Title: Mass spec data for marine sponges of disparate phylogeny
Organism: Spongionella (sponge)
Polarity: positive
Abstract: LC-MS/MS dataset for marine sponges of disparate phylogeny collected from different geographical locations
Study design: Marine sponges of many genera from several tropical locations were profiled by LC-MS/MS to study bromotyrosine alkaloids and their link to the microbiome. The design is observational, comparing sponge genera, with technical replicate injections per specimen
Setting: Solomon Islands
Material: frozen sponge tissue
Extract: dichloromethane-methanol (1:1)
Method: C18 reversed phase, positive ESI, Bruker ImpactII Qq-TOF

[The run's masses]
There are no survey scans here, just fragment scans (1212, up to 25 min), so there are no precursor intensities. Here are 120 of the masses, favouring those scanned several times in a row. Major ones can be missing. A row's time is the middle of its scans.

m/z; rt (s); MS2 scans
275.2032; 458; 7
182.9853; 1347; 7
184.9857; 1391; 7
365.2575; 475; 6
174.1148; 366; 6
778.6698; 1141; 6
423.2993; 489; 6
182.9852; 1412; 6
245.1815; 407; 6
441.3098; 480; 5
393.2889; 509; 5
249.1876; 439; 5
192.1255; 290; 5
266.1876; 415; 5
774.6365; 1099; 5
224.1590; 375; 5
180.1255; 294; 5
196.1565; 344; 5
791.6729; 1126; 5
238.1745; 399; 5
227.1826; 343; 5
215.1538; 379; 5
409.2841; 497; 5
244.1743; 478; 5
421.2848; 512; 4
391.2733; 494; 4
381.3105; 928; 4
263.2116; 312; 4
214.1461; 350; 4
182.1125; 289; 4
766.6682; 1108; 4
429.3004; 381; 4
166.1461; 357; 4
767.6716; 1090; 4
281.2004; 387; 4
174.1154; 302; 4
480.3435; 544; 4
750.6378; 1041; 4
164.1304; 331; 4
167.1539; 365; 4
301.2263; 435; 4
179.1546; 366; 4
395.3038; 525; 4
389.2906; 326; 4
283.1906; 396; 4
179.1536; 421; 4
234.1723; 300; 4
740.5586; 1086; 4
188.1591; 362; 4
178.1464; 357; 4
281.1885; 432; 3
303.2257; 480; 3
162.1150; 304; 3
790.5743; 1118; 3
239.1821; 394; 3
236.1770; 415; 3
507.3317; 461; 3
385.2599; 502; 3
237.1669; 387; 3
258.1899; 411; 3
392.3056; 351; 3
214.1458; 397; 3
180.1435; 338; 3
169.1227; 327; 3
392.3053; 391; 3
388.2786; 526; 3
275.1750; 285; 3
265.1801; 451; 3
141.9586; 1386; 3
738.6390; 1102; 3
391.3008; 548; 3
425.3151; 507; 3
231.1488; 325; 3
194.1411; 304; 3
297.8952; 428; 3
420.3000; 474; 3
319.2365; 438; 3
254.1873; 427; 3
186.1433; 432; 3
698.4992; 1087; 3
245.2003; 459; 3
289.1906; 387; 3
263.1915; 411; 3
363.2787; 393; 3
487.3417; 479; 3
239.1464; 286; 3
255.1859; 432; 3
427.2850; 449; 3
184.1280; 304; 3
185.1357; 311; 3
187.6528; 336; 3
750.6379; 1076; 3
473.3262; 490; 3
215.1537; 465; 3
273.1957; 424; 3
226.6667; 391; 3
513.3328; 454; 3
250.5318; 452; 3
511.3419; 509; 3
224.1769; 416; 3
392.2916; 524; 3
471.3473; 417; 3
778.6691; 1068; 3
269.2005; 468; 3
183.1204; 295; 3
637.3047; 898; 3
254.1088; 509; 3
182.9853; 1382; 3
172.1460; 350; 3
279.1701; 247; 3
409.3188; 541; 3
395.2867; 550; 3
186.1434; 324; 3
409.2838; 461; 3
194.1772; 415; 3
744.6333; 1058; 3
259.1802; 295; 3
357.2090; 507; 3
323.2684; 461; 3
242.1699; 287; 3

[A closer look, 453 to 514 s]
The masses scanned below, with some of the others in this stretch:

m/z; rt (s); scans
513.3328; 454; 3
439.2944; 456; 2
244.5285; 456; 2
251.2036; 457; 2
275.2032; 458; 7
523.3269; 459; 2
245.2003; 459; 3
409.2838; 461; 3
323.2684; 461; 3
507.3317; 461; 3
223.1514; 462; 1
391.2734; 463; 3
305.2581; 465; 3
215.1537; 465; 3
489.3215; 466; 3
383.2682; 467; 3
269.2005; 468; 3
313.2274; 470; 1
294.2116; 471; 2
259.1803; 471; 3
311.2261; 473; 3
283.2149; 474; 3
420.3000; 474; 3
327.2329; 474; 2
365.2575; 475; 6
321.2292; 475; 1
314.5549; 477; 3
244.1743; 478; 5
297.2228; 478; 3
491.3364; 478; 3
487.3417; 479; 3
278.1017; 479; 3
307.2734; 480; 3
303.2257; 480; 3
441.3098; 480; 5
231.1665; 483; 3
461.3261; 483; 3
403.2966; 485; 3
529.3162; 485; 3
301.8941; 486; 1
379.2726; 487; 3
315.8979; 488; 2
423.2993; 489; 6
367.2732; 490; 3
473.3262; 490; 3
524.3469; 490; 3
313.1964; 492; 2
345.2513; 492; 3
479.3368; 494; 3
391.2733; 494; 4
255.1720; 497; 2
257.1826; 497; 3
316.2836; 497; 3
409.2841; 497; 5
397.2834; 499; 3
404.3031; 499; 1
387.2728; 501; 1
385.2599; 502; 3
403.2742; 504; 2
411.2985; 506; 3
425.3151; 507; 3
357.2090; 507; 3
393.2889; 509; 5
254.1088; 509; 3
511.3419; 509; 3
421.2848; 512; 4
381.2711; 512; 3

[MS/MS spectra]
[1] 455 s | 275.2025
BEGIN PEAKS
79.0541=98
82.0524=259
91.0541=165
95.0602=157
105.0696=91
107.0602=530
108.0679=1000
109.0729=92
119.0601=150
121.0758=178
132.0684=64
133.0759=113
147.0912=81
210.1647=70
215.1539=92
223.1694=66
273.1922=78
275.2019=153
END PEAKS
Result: Small ions: 105.0696 C8H9+, 91.0541 C7H7+, 79.0541 C6H7+. Commonly read as 91.0541 (benzyl or tropylium), though other structures fit. No formula scored well. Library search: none.

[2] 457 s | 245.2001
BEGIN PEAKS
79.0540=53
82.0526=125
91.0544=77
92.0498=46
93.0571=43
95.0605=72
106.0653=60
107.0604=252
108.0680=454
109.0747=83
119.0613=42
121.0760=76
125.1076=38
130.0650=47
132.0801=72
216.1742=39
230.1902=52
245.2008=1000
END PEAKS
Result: Candidate ion formulas, none certain: C16H25N2+, score 0.55. Assuming C16H25N2+: assigned product ions: 216.1742 C15H22N+, 130.0650 C9H8N+, 125.1076 C7H13N2+, 119.0613 C7H7N2+, 109.0747 C6H9N2+, 107.0604 C6H7N2+, 106.0653 C7H8N+, 95.0605 C5H7N2+, 92.0498 C6H6N+, 91.0544 C7H7+, 79.0540 C6H7+. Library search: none.

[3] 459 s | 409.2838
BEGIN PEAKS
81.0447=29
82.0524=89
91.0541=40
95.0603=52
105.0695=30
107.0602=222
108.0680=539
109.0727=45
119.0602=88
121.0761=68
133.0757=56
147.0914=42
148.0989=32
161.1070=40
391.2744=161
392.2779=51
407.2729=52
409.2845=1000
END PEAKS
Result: Formula only (level 4): C26H36N2O2, [M+H]+.
Assigned peaks: 81.0447: C4H5N2+; 91.0541: C7H7+; 95.0603: C5H7N2+; 105.0695: C8H9+; 107.0602: C6H7N2+; 119.0602: C7H7N2+; 391.2744: C26H35N2O+; 409.2845: C26H37N2O2+ (precursor)

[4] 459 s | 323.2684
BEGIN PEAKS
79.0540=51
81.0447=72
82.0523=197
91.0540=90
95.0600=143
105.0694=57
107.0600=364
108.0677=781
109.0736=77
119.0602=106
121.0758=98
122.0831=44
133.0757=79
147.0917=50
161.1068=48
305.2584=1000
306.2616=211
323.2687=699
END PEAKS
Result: Best ion formula, uncertain: C19H35N2O2+. Confidence 0.52.
Assigned peaks: 79.0540: C6H7+; 81.0447: C4H5N2+; 91.0540: C7H7+; 95.0600: C5H7N2+; 105.0694: C8H9+; 107.0600: C6H7N2+; 119.0602: C7H7N2+; 305.2584: C19H33N2O+; 323.2687: C19H35N2O2+ (precursor)

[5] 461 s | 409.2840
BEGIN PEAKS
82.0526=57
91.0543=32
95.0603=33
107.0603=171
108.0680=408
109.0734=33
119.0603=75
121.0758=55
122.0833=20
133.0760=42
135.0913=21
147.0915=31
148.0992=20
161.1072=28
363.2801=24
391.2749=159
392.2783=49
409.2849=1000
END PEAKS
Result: Formula only (level 4): C26H36N2O2, [M+H]+.
Assigned peaks: 91.0543: C7H7+; 95.0603: C5H7N2+; 107.0603: C6H7N2+; 119.0603: C7H7N2+; 363.2801: C25H35N2+; 391.2749: C26H35N2O+; 409.2849: C26H37N2O2+ (precursor)

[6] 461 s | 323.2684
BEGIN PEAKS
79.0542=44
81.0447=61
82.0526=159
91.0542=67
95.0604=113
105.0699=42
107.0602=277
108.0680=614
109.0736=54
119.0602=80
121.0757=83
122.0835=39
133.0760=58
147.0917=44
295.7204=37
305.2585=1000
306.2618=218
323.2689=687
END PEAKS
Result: Best ion formula, uncertain: C19H35N2O2+. Confidence 0.52.
Assigned peaks: 79.0542: C6H7+; 81.0447: C4H5N2+; 91.0542: C7H7+; 95.0604: C5H7N2+; 105.0699: C8H9+; 107.0602: C6H7N2+; 119.0602: C7H7N2+; 305.2585: C19H33N2O+; 323.2689: C19H35N2O2+ (precursor)

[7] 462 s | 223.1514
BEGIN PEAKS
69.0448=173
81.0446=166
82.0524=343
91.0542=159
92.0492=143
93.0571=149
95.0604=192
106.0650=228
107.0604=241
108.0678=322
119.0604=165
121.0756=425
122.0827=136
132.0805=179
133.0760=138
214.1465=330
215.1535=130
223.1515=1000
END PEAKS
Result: Small ions: 91.0542 C7H7+, 69.0448 C3H5N2+. Commonly read as 91.0542 (benzyl or tropylium), though other structures fit. No formula scored well. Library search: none.

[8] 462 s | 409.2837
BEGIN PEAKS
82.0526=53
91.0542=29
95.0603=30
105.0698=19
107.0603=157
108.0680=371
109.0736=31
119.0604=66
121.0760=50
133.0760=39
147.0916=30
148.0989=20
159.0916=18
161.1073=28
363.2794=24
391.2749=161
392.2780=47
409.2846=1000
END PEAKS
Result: Formula only (level 4): C26H36N2O2, [M+H]+.
Assigned peaks: 91.0542: C7H7+; 95.0603: C5H7N2+; 105.0698: C8H9+; 107.0603: C6H7N2+; 119.0604: C7H7N2+; 363.2794: C25H35N2+; 391.2749: C26H35N2O+

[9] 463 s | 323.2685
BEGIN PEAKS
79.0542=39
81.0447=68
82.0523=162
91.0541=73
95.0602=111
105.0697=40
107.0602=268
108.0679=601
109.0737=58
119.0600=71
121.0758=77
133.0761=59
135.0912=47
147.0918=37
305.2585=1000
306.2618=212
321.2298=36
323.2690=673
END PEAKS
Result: Best ion formula, uncertain: C19H35N2O2+. Confidence 0.52.
Assigned peaks: 81.0447: C4H5N2+; 91.0541: C7H7+; 95.0602: C5H7N2+; 107.0602: C6H7N2+; 119.0600: C7H7N2+; 305.2585: C19H33N2O+; 323.2690: C19H35N2O2+ (precursor)

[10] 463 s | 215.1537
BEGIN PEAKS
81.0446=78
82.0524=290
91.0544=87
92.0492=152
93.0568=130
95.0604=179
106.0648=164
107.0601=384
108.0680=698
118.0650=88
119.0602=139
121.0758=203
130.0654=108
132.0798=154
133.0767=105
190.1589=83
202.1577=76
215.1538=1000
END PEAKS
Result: Ion formula C14H19N2+; adduct and structure open. Confidence 0.97.
Assigned peaks: 81.0446: C4H5N2+; 91.0544: C7H7+; 92.0492: C6H6N+; 95.0604: C5H7N2+; 106.0648: C7H8N+; 107.0601: C6H7N2+; 118.0650: C8H8N+; 119.0602: C7H7N2+; 130.0654: C9H8N+; 215.1538: C14H19N2+ (precursor)

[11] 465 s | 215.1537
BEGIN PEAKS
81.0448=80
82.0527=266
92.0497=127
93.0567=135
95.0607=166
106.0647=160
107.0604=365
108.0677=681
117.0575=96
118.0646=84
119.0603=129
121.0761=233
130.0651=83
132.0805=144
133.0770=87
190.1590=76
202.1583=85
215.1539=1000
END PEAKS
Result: Ion formula C14H19N2+; adduct and structure open. Confidence 0.97.
Assigned peaks: 81.0448: C4H5N2+; 92.0497: C6H6N+; 95.0607: C5H7N2+; 106.0647: C7H8N+; 107.0604: C6H7N2+; 118.0646: C8H8N+; 119.0603: C7H7N2+; 130.0651: C9H8N+; 215.1539: C14H19N2+ (precursor)

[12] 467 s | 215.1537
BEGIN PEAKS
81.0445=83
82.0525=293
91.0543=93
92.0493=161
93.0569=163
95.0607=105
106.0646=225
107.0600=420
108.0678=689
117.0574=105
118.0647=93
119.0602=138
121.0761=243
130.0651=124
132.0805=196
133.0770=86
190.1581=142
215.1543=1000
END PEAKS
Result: Ion formula C14H19N2+; adduct and structure open. Confidence 0.97.
Assigned peaks: 81.0445: C4H5N2+; 91.0543: C7H7+; 92.0493: C6H6N+; 95.0607: C5H7N2+; 106.0646: C7H8N+; 107.0600: C6H7N2+; 118.0647: C8H8N+; 119.0602: C7H7N2+; 130.0651: C9H8N+; 215.1543: C14H19N2+ (precursor)

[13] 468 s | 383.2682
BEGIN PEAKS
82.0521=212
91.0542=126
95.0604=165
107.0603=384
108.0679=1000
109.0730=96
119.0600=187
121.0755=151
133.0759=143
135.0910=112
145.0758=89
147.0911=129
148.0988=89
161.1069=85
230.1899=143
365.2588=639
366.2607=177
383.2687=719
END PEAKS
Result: Best ion formula, uncertain: C24H35N2O2+. Another ion of the same compound would help confirm this. Confidence 0.70.
Assigned peaks: 91.0542: C7H7+; 95.0604: C5H7N2+; 107.0603: C6H7N2+; 119.0600: C7H7N2+; 230.1899: C16H24N+; 365.2588: C24H33N2O+; 383.2687: C24H35N2O2+ (precursor)

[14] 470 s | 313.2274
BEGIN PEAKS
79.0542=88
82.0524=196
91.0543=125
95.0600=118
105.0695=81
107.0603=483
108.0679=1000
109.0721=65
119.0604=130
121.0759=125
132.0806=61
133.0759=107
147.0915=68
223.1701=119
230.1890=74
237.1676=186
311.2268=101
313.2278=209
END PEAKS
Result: Small ions: 105.0695 C8H9+, 95.0600 C5H7N2+, 91.0543 C7H7+, 79.0542 C6H7+. Candidate ion formulas, none certain: C20H29N2O+, score 0.24. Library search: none.

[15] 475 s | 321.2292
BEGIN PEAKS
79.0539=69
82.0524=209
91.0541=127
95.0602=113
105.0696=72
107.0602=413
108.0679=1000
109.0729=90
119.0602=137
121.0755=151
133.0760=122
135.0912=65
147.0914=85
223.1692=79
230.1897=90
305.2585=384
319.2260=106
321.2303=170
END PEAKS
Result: Small ions: 105.0696 C8H9+, 95.0602 C5H7N2+, 91.0541 C7H7+, 79.0539 C6H7+. No formula scored well. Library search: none.

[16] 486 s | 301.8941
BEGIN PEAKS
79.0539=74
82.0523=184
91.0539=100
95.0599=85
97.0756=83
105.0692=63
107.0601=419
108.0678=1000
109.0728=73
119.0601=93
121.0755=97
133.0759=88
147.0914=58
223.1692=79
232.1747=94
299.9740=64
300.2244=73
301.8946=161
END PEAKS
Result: Small ions: 97.0756 C5H9N2+, 95.0599 C5H7N2+, 91.0539 C7H7+, 79.0539 C6H7+. No formula scored well. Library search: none.

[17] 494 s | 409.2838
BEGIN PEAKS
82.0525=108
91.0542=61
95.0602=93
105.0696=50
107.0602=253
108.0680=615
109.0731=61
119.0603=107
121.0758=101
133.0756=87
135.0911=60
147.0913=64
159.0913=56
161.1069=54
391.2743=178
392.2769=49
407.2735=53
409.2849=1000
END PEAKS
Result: C26H37N2O2+ fits the precursor's mass; [M+H]+ of C26H36N2O2. Structure not assigned.
Assigned peaks: 91.0542: C7H7+; 95.0602: C5H7N2+; 105.0696: C8H9+; 107.0602: C6H7N2+; 119.0603: C7H7N2+; 391.2743: C26H35N2O+; 409.2849: C26H37N2O2+ (precursor)

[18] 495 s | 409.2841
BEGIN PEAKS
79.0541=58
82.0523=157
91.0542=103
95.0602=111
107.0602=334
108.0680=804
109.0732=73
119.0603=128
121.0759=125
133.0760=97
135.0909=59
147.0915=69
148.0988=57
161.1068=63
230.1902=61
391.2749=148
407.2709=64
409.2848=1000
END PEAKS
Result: Ion C26H37N2O2+; neutral C26H36N2O2, RDBE 10; structure open.
Assigned peaks: 79.0541: C6H7+; 91.0542: C7H7+; 95.0602: C5H7N2+; 107.0602: C6H7N2+; 119.0603: C7H7N2+; 230.1902: C16H24N+; 391.2749: C26H35N2O+; 409.2848: C26H37N2O2+ (precursor)

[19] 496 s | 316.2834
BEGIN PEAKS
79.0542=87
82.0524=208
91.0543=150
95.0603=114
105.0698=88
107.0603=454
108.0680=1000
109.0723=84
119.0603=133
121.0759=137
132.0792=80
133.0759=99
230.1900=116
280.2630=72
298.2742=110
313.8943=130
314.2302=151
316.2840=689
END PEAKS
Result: Best ion formula, uncertain: C18H38NO3+. This scan alone may not settle the call. Much of the strong signal is not assigned to this ion.

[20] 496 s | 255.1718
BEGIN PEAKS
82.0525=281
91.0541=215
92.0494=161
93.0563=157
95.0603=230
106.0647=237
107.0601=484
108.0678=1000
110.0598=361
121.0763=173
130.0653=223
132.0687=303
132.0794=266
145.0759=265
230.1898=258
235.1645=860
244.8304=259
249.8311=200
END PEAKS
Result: Neutral losses: HF to 235.1645. Small ions: 106.0647 C7H8N+, 95.0603 C5H7N2+, 92.0494 C6H6N+, 91.0541 C7H7+. Commonly read as 91.0541 (benzyl or tropylium), though other structures fit. No formula scored well. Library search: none.

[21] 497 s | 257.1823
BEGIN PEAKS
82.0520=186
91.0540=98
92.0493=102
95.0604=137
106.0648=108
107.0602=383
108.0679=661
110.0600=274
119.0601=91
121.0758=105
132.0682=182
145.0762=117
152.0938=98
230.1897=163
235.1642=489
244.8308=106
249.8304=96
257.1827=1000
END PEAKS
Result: No formula scored well. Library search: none.

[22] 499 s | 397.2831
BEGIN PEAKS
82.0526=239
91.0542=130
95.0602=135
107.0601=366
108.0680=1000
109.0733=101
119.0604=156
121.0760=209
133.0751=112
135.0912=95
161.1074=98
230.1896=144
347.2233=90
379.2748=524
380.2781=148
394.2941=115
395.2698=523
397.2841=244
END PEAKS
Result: Neutral losses: H2O to 379.2748. Candidate ion formulas, none certain: C25H37N2O2+, score 0.65. Top candidate: [M+H]+ of C25H36N2O2. Assuming C25H37N2O2+: peaks explained: 379.2748 C25H35N2O+, 230.1896 C16H24N+, 119.0604 C7H7N2+, 107.0601 C6H7N2+, 95.0602 C5H7N2+, 91.0542 C7H7+. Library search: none.

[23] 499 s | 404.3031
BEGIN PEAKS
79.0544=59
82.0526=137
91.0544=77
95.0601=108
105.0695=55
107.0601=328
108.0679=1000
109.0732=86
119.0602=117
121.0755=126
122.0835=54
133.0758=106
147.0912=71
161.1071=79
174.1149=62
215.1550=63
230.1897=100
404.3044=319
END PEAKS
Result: Small ions: 105.0695 C8H9+, 95.0601 C5H7N2+, 91.0544 C7H7+, 79.0544 C6H7+. No formula scored well. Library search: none.

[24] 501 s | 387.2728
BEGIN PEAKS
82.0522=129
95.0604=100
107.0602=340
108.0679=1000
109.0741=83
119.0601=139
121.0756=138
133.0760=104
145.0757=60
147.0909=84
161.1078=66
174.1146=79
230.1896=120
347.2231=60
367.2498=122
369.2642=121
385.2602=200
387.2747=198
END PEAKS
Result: Neutral losses: H2O to 369.2642. Small ions: 119.0601 C7H7N2+, 95.0604 C5H7N2+. Candidate ion formulas, none certain: C22H35N4O2+, score 0.29. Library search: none.

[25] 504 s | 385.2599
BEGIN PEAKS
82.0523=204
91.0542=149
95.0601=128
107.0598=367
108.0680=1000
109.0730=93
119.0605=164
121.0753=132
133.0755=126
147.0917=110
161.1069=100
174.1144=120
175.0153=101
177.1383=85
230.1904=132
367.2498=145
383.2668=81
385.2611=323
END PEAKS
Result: Neutral losses: H2O to 367.2498. Small ions: 95.0601 C5H7N2+, 91.0542 C7H7+. Candidate ion formulas, none certain: C22H33N4O2+, score 0.32. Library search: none.

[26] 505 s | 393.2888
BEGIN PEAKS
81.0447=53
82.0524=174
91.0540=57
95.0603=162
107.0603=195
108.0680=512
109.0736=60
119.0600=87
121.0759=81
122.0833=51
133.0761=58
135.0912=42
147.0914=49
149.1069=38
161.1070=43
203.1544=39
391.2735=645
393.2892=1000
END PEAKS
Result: Best ion formula, uncertain: C21H37N4O3+. This scan alone may not settle the call. Confidence 0.74.
Assigned peaks: 81.0447: C4H5N2+; 91.0540: C7H7+; 95.0603: C5H7N2+; 107.0603: C6H7N2+; 119.0600: C7H7N2+; 149.1069: C9H13N2+; 203.1544: C13H19N2+; 393.2892: C21H37N4O3+ (precursor)
Possible structures for C21H33N3O3 [M+NH4]+ (probability): 0.41 CC(C)(C)C(=O)Nc1cc(NC(=O)C(C)(C)C)cc(NC(=O)C(C)(C)C)c1; 0.03 N-[3,5-bis(2-methylbutanoylamino)phenyl]-2-methylbutanamide, CCC(C)C(=O)Nc1cc(NC(=O)C(C)CC)cc(NC(=O)C(C)CC)c1; 0.56 other

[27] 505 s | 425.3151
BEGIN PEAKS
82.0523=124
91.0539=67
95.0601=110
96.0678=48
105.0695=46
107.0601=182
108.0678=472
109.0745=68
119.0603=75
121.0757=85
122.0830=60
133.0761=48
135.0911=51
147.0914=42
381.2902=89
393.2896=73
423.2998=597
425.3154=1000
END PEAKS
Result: Neutral losses: CH4O to 393.2896. Small ions: 107.0601 C6H7N2+, 105.0695 C8H9+, 95.0601 C5H7N2+, 91.0539 C7H7+. Candidate ion formulas, none certain: C27H41N2O2+, score 0.25. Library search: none.

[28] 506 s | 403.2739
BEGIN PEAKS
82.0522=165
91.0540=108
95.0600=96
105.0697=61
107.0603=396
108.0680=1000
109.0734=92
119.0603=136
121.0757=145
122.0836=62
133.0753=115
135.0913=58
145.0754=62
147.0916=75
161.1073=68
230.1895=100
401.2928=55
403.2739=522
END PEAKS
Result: Candidate ion formulas, none certain: C27H35N2O+, score 0.62. Top candidate: [M+H]+ of C27H34N2O. Assuming C27H35N2O+: fragment formulas: 230.1895 C16H24N+, 119.0603 C7H7N2+, 107.0603 C6H7N2+, 105.0697 C8H9+, 95.0600 C5H7N2+, 91.0540 C7H7+. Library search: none.

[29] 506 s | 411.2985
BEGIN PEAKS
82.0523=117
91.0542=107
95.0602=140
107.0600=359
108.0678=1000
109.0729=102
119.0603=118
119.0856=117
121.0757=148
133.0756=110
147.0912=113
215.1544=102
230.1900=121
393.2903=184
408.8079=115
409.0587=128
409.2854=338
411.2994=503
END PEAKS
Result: Neutral losses: H2O to 393.2903. Small ions: 119.0856 C9H11+, 107.0600 C6H7N2+, 95.0602 C5H7N2+, 91.0542 C7H7+. Candidate ion formulas, none certain: C26H39N2O2+, score 0.42. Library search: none.

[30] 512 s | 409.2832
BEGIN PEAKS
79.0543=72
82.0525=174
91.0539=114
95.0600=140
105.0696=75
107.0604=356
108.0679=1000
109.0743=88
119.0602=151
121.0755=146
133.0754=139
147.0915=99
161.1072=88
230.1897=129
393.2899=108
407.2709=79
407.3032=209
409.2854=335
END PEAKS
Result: Candidate ion formulas, none certain: C26H37N2O2+, score 0.59. Top candidate: [M+H]+ of C26H36N2O2. Assuming C26H37N2O2+: peaks explained: 230.1897 C16H24N+, 119.0602 C7H7N2+, 107.0604 C6H7N2+, 105.0696 C8H9+, 95.0600 C5H7N2+, 91.0539 C7H7+, 79.0543 C6H7+. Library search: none.

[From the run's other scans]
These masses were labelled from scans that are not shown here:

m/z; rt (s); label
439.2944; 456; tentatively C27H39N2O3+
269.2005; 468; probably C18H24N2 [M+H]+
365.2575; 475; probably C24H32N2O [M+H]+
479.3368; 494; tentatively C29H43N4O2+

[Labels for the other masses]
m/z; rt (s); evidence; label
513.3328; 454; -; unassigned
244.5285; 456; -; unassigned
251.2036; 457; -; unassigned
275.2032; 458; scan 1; unassigned
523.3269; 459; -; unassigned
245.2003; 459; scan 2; unassigned
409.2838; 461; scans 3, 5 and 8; probably C26H36N2O2 [M+H]+
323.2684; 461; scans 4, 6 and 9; tentatively C19H35N2O2+
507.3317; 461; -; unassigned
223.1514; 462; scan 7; unassigned
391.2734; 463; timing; probably [M+H-H2O]+ of the molecule that gives 409.2838 (C26H36N2O2)
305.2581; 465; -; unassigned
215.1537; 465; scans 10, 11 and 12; C14H19N2+
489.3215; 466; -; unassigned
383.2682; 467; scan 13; tentatively C24H35N2O2+
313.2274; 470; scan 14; unassigned
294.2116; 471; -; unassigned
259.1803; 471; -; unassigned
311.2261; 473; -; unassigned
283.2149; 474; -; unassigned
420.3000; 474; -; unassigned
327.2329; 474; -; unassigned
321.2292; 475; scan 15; unassigned
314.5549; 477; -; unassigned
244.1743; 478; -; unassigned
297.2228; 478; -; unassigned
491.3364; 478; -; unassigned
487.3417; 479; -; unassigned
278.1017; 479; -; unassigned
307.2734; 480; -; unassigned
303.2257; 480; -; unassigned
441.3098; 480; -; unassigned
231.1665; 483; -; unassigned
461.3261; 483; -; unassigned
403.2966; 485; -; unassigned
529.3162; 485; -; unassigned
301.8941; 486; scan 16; unassigned
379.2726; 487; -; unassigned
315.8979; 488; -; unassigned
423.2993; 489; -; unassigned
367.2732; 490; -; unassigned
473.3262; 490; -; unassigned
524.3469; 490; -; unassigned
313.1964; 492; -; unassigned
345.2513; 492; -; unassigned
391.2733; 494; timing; probably [M+H-H2O]+ of the molecule that gives 409.2841 (C26H36N2O2)
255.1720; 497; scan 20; unassigned
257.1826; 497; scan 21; unassigned
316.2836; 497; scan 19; tentatively C18H38NO3+ (the spectrum may be mixed)
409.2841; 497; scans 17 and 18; probably C26H36N2O2 [M+H]+
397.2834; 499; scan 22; unassigned
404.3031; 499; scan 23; unassigned
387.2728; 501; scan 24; unassigned
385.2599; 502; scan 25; unassigned
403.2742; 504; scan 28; unassigned
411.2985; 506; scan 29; unassigned
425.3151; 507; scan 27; unassigned
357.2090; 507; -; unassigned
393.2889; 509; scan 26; tentatively C21H37N4O3+
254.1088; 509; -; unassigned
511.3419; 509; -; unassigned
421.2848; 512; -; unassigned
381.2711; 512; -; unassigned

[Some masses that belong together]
- At 461 s, 2 masses probably come from one molecule, C26H36N2O2: 409.2838 [M+H]+ and 391.2734 [M+H-H2O]+.
- At 497 s, 2 masses probably come from one molecule, C26H36N2O2: 409.2841 [M+H]+ and 391.2733 [M+H-H2O]+.